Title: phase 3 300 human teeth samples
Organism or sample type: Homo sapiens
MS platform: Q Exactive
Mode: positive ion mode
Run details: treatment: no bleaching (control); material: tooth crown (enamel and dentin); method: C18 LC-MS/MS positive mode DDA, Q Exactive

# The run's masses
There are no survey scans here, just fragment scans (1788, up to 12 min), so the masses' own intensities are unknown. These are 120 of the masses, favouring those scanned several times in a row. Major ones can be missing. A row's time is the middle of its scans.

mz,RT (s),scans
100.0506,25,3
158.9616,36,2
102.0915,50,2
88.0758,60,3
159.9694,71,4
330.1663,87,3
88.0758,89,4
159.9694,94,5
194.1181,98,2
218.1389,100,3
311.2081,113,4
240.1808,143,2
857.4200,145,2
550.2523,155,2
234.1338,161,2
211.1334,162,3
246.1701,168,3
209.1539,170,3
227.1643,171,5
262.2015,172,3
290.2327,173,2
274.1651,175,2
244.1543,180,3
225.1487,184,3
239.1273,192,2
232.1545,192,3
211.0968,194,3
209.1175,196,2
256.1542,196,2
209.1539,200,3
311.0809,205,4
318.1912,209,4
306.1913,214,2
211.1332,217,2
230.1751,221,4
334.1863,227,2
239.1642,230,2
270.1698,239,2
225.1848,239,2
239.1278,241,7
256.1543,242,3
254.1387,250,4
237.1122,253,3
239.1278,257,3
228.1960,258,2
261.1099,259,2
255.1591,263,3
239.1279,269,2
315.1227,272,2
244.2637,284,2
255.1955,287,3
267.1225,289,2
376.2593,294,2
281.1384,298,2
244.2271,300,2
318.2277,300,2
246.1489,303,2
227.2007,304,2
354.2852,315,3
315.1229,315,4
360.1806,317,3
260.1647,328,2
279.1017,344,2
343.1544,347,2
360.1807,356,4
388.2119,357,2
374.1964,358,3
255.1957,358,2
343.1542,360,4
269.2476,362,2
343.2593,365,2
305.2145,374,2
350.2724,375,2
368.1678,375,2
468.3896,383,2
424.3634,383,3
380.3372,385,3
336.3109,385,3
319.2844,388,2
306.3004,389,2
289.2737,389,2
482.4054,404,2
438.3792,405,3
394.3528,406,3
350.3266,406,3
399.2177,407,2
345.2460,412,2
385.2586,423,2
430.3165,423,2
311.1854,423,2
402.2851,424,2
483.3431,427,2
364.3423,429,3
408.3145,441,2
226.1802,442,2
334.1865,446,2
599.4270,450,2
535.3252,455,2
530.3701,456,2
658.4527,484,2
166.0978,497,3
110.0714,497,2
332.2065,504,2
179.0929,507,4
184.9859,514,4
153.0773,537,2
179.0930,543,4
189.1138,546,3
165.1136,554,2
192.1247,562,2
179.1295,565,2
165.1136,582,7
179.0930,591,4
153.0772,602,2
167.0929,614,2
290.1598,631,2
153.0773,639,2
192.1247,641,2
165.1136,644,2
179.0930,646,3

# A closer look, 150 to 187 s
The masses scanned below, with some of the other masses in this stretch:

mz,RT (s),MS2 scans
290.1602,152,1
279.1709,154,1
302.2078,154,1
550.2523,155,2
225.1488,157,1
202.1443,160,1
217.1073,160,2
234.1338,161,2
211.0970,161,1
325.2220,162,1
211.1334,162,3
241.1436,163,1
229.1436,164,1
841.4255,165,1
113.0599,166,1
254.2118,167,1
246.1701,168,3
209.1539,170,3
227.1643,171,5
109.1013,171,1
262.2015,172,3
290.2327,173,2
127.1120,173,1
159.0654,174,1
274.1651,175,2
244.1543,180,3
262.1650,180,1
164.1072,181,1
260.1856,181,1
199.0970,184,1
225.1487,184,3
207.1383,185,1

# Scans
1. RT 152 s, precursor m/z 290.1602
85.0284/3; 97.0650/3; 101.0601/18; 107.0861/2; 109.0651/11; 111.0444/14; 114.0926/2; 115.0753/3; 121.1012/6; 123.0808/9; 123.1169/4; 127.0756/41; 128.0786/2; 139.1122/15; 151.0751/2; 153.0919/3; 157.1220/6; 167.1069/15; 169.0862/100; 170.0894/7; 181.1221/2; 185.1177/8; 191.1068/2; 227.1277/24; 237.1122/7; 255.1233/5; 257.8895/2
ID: Fragments: 169.0862 C9H13O3+, 127.0756 C7H11O2+. C13H24NO6+; most likely C13H20O6 as [M+NH4]+. No structure assigned.
Possible structures for C13H20O6 [M+NH4]+ (probability):
6,8-dioxotridecanedioic acid, O=C(O)CCCCC(=O)CC(=O)CCCCC(=O)O 0.05
CCC1CC(=O)OC(C)CC(=O)OC(C)CC(=O)O1 0.03
CC(C)(CC(=O)CC(=O)CC(C)(C)C(=O)O)C(=O)O (in silico) 0.03
something else 0.89

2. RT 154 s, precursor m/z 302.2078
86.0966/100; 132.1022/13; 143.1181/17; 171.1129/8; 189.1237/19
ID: Fragment formulas: 189.1237 C8H17N2O3+, 171.1129 C8H15N2O2+, 143.1181 C7H15N2O+, 132.1022 C6H14NO2+, 86.0966 C5H12N+. C14H28N3O4+; most likely C14H27N3O4 as [M+H]+. No structure assigned.
Possible structures for C14H27N3O4 [M+H]+ (probability):
CC(C)CC(N)C(=O)NCC(=O)NC(CC(C)C)C(=O)O 0.13
Leu-Gly-Ile, CCC(C)C(NC(=O)CNC(=O)C(N)CC(C)C)C(=O)O 0.08
Ile-Gly-Leu, CCC(C)C(N)C(=O)NCC(=O)NC(CC(C)C)C(=O)O 0.07
Ile-Gly-Ile, CCC(C)C(N)C(=O)NCC(=O)NC(C(=O)O)C(C)CC 0.05
something else 0.67

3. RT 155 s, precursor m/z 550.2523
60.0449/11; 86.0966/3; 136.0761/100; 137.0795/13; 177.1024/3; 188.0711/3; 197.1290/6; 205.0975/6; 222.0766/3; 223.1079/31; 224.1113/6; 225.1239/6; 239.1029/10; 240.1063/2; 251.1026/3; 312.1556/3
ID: Assigned product ions: 223.1079 C11H15N2O3+, 136.0761 C8H10NO+. C25H36N5O9+; most likely C25H35N5O9 as [M+H]+. No structure assigned. Likely class: Polypeptides.
Possible structures for C25H35N5O9 [M+H]+ (probability):
CC(C)CC(NC(=O)C1CCC(=O)N1)C(=O)NC(CO)C(=O)NC(Cc1ccc(O)cc1)C(=O)NCC(=O)O (in silico) 0.12
CCC(C)C(NC(=O)C1CCC(=O)N1)C(=O)NC(CO)C(=O)NC(Cc1ccc(O)cc1)C(=O)NCC(=O)O (in silico) 0.04
something else 0.84

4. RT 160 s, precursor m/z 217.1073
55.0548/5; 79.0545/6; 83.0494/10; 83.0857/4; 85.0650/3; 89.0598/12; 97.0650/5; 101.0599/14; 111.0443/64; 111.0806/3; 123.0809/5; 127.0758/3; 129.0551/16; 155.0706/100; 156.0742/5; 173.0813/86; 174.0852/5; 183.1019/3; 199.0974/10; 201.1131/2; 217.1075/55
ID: Fragment formulas: 173.0813 C8H13O4+, 155.0706 C8H11O3+, 129.0551 C6H9O3+, 111.0443 C6H7O2+, 101.0599 C5H9O2+, 89.0598 C4H9O2+. Composition C10H17O5+; not identified further.

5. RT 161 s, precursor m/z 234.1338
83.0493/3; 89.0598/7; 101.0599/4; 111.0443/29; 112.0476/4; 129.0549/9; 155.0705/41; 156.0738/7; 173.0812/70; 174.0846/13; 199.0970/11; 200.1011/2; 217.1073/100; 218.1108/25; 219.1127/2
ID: Assigned product ions: 217.1073 C10H17O5+, 173.0812 C8H13O4+. Composition C10H20NO5+; not identified further.

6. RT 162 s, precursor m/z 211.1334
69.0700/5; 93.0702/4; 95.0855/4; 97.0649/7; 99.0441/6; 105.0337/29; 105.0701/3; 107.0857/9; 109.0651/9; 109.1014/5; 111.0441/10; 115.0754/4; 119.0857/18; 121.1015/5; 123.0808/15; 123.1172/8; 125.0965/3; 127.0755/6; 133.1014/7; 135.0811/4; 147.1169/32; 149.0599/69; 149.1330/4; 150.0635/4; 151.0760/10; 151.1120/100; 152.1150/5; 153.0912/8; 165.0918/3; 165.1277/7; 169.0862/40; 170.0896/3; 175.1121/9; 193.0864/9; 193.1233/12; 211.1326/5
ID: Fragment formulas: 169.0862 C9H13O3+, 151.1120 C10H15O+, 149.0599 C9H9O2+, 147.1169 C11H15+, 119.0857 C9H11+, 105.0337 C7H5O+. Composition C12H19O3+; not identified further.

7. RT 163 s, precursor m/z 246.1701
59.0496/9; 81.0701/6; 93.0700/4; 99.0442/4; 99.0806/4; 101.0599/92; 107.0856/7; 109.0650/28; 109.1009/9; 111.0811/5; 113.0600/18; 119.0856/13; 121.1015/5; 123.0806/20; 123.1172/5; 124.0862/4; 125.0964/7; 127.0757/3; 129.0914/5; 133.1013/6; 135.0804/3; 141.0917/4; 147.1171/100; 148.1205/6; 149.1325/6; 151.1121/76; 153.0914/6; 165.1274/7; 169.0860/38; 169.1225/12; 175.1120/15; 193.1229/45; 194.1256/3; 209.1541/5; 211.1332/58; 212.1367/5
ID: Peaks explained: 211.1332 C12H19O3+, 193.1229 C12H17O2+, 169.0860 C9H13O3+, 151.1121 C10H15O+, 147.1171 C11H15+, 101.0599 C5H9O2+. C12H24NO4+; most likely C12H20O4 as [M+NH4]+. No structure assigned.

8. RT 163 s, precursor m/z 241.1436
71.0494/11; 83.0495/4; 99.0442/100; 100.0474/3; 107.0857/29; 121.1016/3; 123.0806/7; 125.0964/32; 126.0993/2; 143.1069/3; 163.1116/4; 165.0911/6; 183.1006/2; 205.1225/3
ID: Peaks explained: 165.0911 C10H13O2+, 125.0964 C8H13O+, 123.0806 C8H11O+, 107.0857 C8H11+, 99.0442 C5H7O2+, 71.0494 C4H7O+. C13H21O4+; most likely C13H20O4 as [M+H]+. No structure assigned.
Possible structures for C13H20O4 [M+H]+ (probability):
6,6-dimethylundecane-2,5,7,10-tetrone, CC(=O)CCC(=O)C(C)(C)C(=O)CCC(C)=O (in silico) 0.13
tridecane-2,5,9,12-tetrone, CC(=O)CCC(=O)CCCC(=O)CCC(C)=O 0.08
CC12CCC3(OO1)C(C)(C)CCC(=O)C3(C)O2 0.03
something else 0.76

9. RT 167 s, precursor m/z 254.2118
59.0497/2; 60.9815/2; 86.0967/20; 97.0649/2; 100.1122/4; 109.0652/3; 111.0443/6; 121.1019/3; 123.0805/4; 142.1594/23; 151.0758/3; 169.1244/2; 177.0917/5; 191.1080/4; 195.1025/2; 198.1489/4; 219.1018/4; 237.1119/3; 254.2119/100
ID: Fragments: 142.1594 C9H20N+, 123.0805 C8H11O+, 111.0443 C6H7O2+, 86.0967 C5H12N+. Tentative composition C15H28NO2+.

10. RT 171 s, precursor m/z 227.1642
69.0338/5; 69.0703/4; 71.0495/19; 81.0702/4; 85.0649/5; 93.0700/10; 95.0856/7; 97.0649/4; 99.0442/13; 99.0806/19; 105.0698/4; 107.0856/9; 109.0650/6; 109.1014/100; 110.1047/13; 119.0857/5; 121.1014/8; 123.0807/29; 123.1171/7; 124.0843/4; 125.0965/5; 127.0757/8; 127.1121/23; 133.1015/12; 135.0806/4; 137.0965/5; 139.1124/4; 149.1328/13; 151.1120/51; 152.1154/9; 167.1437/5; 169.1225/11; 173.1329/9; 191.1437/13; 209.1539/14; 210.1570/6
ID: Assigned ions: 151.1120 C10H15O+, 127.1121 C8H15O+, 123.0807 C8H11O+, 109.1014 C8H13+, 99.0806 C6H11O+, 71.0495 C4H7O+. Composition C13H23O3+; not identified further.

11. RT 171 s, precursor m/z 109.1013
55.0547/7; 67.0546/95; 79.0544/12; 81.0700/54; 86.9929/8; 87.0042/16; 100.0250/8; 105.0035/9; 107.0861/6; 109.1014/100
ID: Assigned product ions: 81.0700 C6H9+, 67.0546 C5H7+. Composition C8H13+; not identified further.

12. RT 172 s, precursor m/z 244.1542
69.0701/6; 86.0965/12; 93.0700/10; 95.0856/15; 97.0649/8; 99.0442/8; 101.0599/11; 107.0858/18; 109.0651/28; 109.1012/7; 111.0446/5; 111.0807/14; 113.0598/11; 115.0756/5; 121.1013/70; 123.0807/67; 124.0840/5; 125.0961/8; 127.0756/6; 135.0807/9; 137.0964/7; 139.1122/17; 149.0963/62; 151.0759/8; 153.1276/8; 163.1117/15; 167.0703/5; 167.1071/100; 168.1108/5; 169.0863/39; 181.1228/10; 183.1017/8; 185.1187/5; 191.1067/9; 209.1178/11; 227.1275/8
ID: Assigned product ions: 167.1071 C10H15O2+, 121.1013 C9H13+. Composition C12H22NO4+; not identified further.

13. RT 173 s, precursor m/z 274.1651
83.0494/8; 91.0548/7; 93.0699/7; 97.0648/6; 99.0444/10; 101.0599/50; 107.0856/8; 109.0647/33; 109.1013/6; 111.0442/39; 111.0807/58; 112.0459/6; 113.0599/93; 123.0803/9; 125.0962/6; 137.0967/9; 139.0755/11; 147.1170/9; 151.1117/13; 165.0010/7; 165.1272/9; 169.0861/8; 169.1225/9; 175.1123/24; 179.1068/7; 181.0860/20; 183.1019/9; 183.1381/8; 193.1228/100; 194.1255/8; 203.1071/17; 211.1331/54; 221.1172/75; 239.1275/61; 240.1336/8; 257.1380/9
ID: Peaks explained: 239.1275 C13H19O4+, 221.1172 C13H17O3+, 193.1228 C12H17O2+, 113.0599 C6H9O2+. Composition C13H24NO5+; not identified further.

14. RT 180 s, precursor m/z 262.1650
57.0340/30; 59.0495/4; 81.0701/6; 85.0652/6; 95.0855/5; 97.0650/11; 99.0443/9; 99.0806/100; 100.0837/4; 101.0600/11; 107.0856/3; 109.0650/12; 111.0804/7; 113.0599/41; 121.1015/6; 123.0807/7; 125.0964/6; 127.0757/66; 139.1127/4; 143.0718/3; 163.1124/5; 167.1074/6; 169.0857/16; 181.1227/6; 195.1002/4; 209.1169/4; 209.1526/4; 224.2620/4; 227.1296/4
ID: Fragment formulas: 127.0757 C7H11O2+, 113.0599 C6H9O2+, 99.0806 C6H11O+, 57.0340 C3H5O+. C12H24NO5+; most likely C12H20O5 as [M+NH4]+. No structure assigned.

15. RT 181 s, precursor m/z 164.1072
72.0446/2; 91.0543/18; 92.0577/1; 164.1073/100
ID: Fragments: 91.0543 C7H7+, 72.0446 C3H6NO+. Composition C10H14NO+; not identified further.

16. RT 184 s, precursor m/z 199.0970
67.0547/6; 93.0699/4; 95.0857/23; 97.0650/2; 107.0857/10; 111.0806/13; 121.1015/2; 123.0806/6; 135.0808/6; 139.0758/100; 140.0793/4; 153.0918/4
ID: Fragment formulas: 139.0758 C8H11O2+, 111.0806 C7H11O+, 107.0857 C8H11+, 95.0857 C7H11+. C10H15O4+; most likely C10H14O4 as [M+H]+. No structure assigned.

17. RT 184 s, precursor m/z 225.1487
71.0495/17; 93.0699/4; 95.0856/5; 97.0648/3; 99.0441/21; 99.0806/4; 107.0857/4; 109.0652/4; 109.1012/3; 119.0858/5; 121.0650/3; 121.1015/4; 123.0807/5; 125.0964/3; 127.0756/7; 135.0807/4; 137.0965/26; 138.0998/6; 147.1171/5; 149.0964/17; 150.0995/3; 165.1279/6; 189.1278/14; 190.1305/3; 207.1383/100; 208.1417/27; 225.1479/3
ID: Assigned product ions: 207.1383 C13H19O2+, 137.0965 C9H13O+, 99.0441 C5H7O2+. Composition C13H21O3+; not identified further.

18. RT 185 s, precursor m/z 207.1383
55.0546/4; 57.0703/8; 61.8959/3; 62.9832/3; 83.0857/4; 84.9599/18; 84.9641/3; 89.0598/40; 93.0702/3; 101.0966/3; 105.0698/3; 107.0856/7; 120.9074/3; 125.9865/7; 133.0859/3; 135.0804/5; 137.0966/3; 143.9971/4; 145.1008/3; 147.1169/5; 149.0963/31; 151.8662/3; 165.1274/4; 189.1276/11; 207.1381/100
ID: Peaks explained: 189.1276 C13H17O+, 149.0963 C10H13O+, 147.1169 C11H15+, 135.0804 C9H11O+, 107.0856 C8H11+, 57.0703 C4H9+. C13H19O2+; most likely C13H18O2 as [M+H]+. No structure assigned.

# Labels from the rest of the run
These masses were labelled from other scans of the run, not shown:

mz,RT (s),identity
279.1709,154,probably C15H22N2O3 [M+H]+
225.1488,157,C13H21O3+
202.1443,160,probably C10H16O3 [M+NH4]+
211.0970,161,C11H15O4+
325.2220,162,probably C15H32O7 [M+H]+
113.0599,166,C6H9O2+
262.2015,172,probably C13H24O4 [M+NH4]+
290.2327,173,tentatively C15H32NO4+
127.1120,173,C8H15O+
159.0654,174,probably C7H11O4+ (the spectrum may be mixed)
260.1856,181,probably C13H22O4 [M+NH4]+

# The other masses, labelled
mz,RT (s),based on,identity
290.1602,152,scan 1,probably C13H20O6 [M+NH4]+
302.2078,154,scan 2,probably C14H27N3O4 [M+H]+
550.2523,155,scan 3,probably C25H35N5O9 [M+H]+
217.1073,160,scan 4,C10H17O5+
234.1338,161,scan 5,C10H20NO5+
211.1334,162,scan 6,C12H19O3+
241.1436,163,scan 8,probably C13H20O4 [M+H]+
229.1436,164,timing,probably [M+H]+ of the molecule that gives 246.1701 (C12H20O4)
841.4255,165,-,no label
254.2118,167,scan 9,tentatively C15H28NO2+
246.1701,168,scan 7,probably C12H20O4 [M+NH4]+
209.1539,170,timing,probably [M+H-2H2O]+ of the molecule that gives 262.2015 (C13H24O4)
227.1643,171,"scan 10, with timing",probably [M+H-H2O]+ of the molecule that gives 262.2015 (C13H24O4)
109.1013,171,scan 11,C8H13+
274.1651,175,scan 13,C13H24NO5+
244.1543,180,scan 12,C12H22NO4+
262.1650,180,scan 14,probably C12H20O5 [M+NH4]+
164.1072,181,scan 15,C10H14NO+
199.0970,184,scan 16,probably C10H14O4 [M+H]+
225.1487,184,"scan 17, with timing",probably [M+H-H2O]+ of the molecule that gives 260.1856 (C13H22O4)
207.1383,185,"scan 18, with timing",probably [M+H-2H2O]+ of the molecule that gives 260.1856 (C13H22O4)

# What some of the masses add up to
- At 168 s, 2 masses probably come from one molecule, C12H20O4: 246.1701 [M+NH4]+ and 229.1436 [M+H]+.
- At 172 s, 3 masses probably come from one molecule, C13H24O4: 262.2015 [M+NH4]+, 227.1643 [M+H-H2O]+ and 209.1539 [M+H-2H2O]+.
- At 181 s, 3 masses probably come from one molecule, C13H22O4: 260.1856 [M+NH4]+, 225.1487 [M+H-H2O]+ and 207.1383 [M+H-2H2O]+.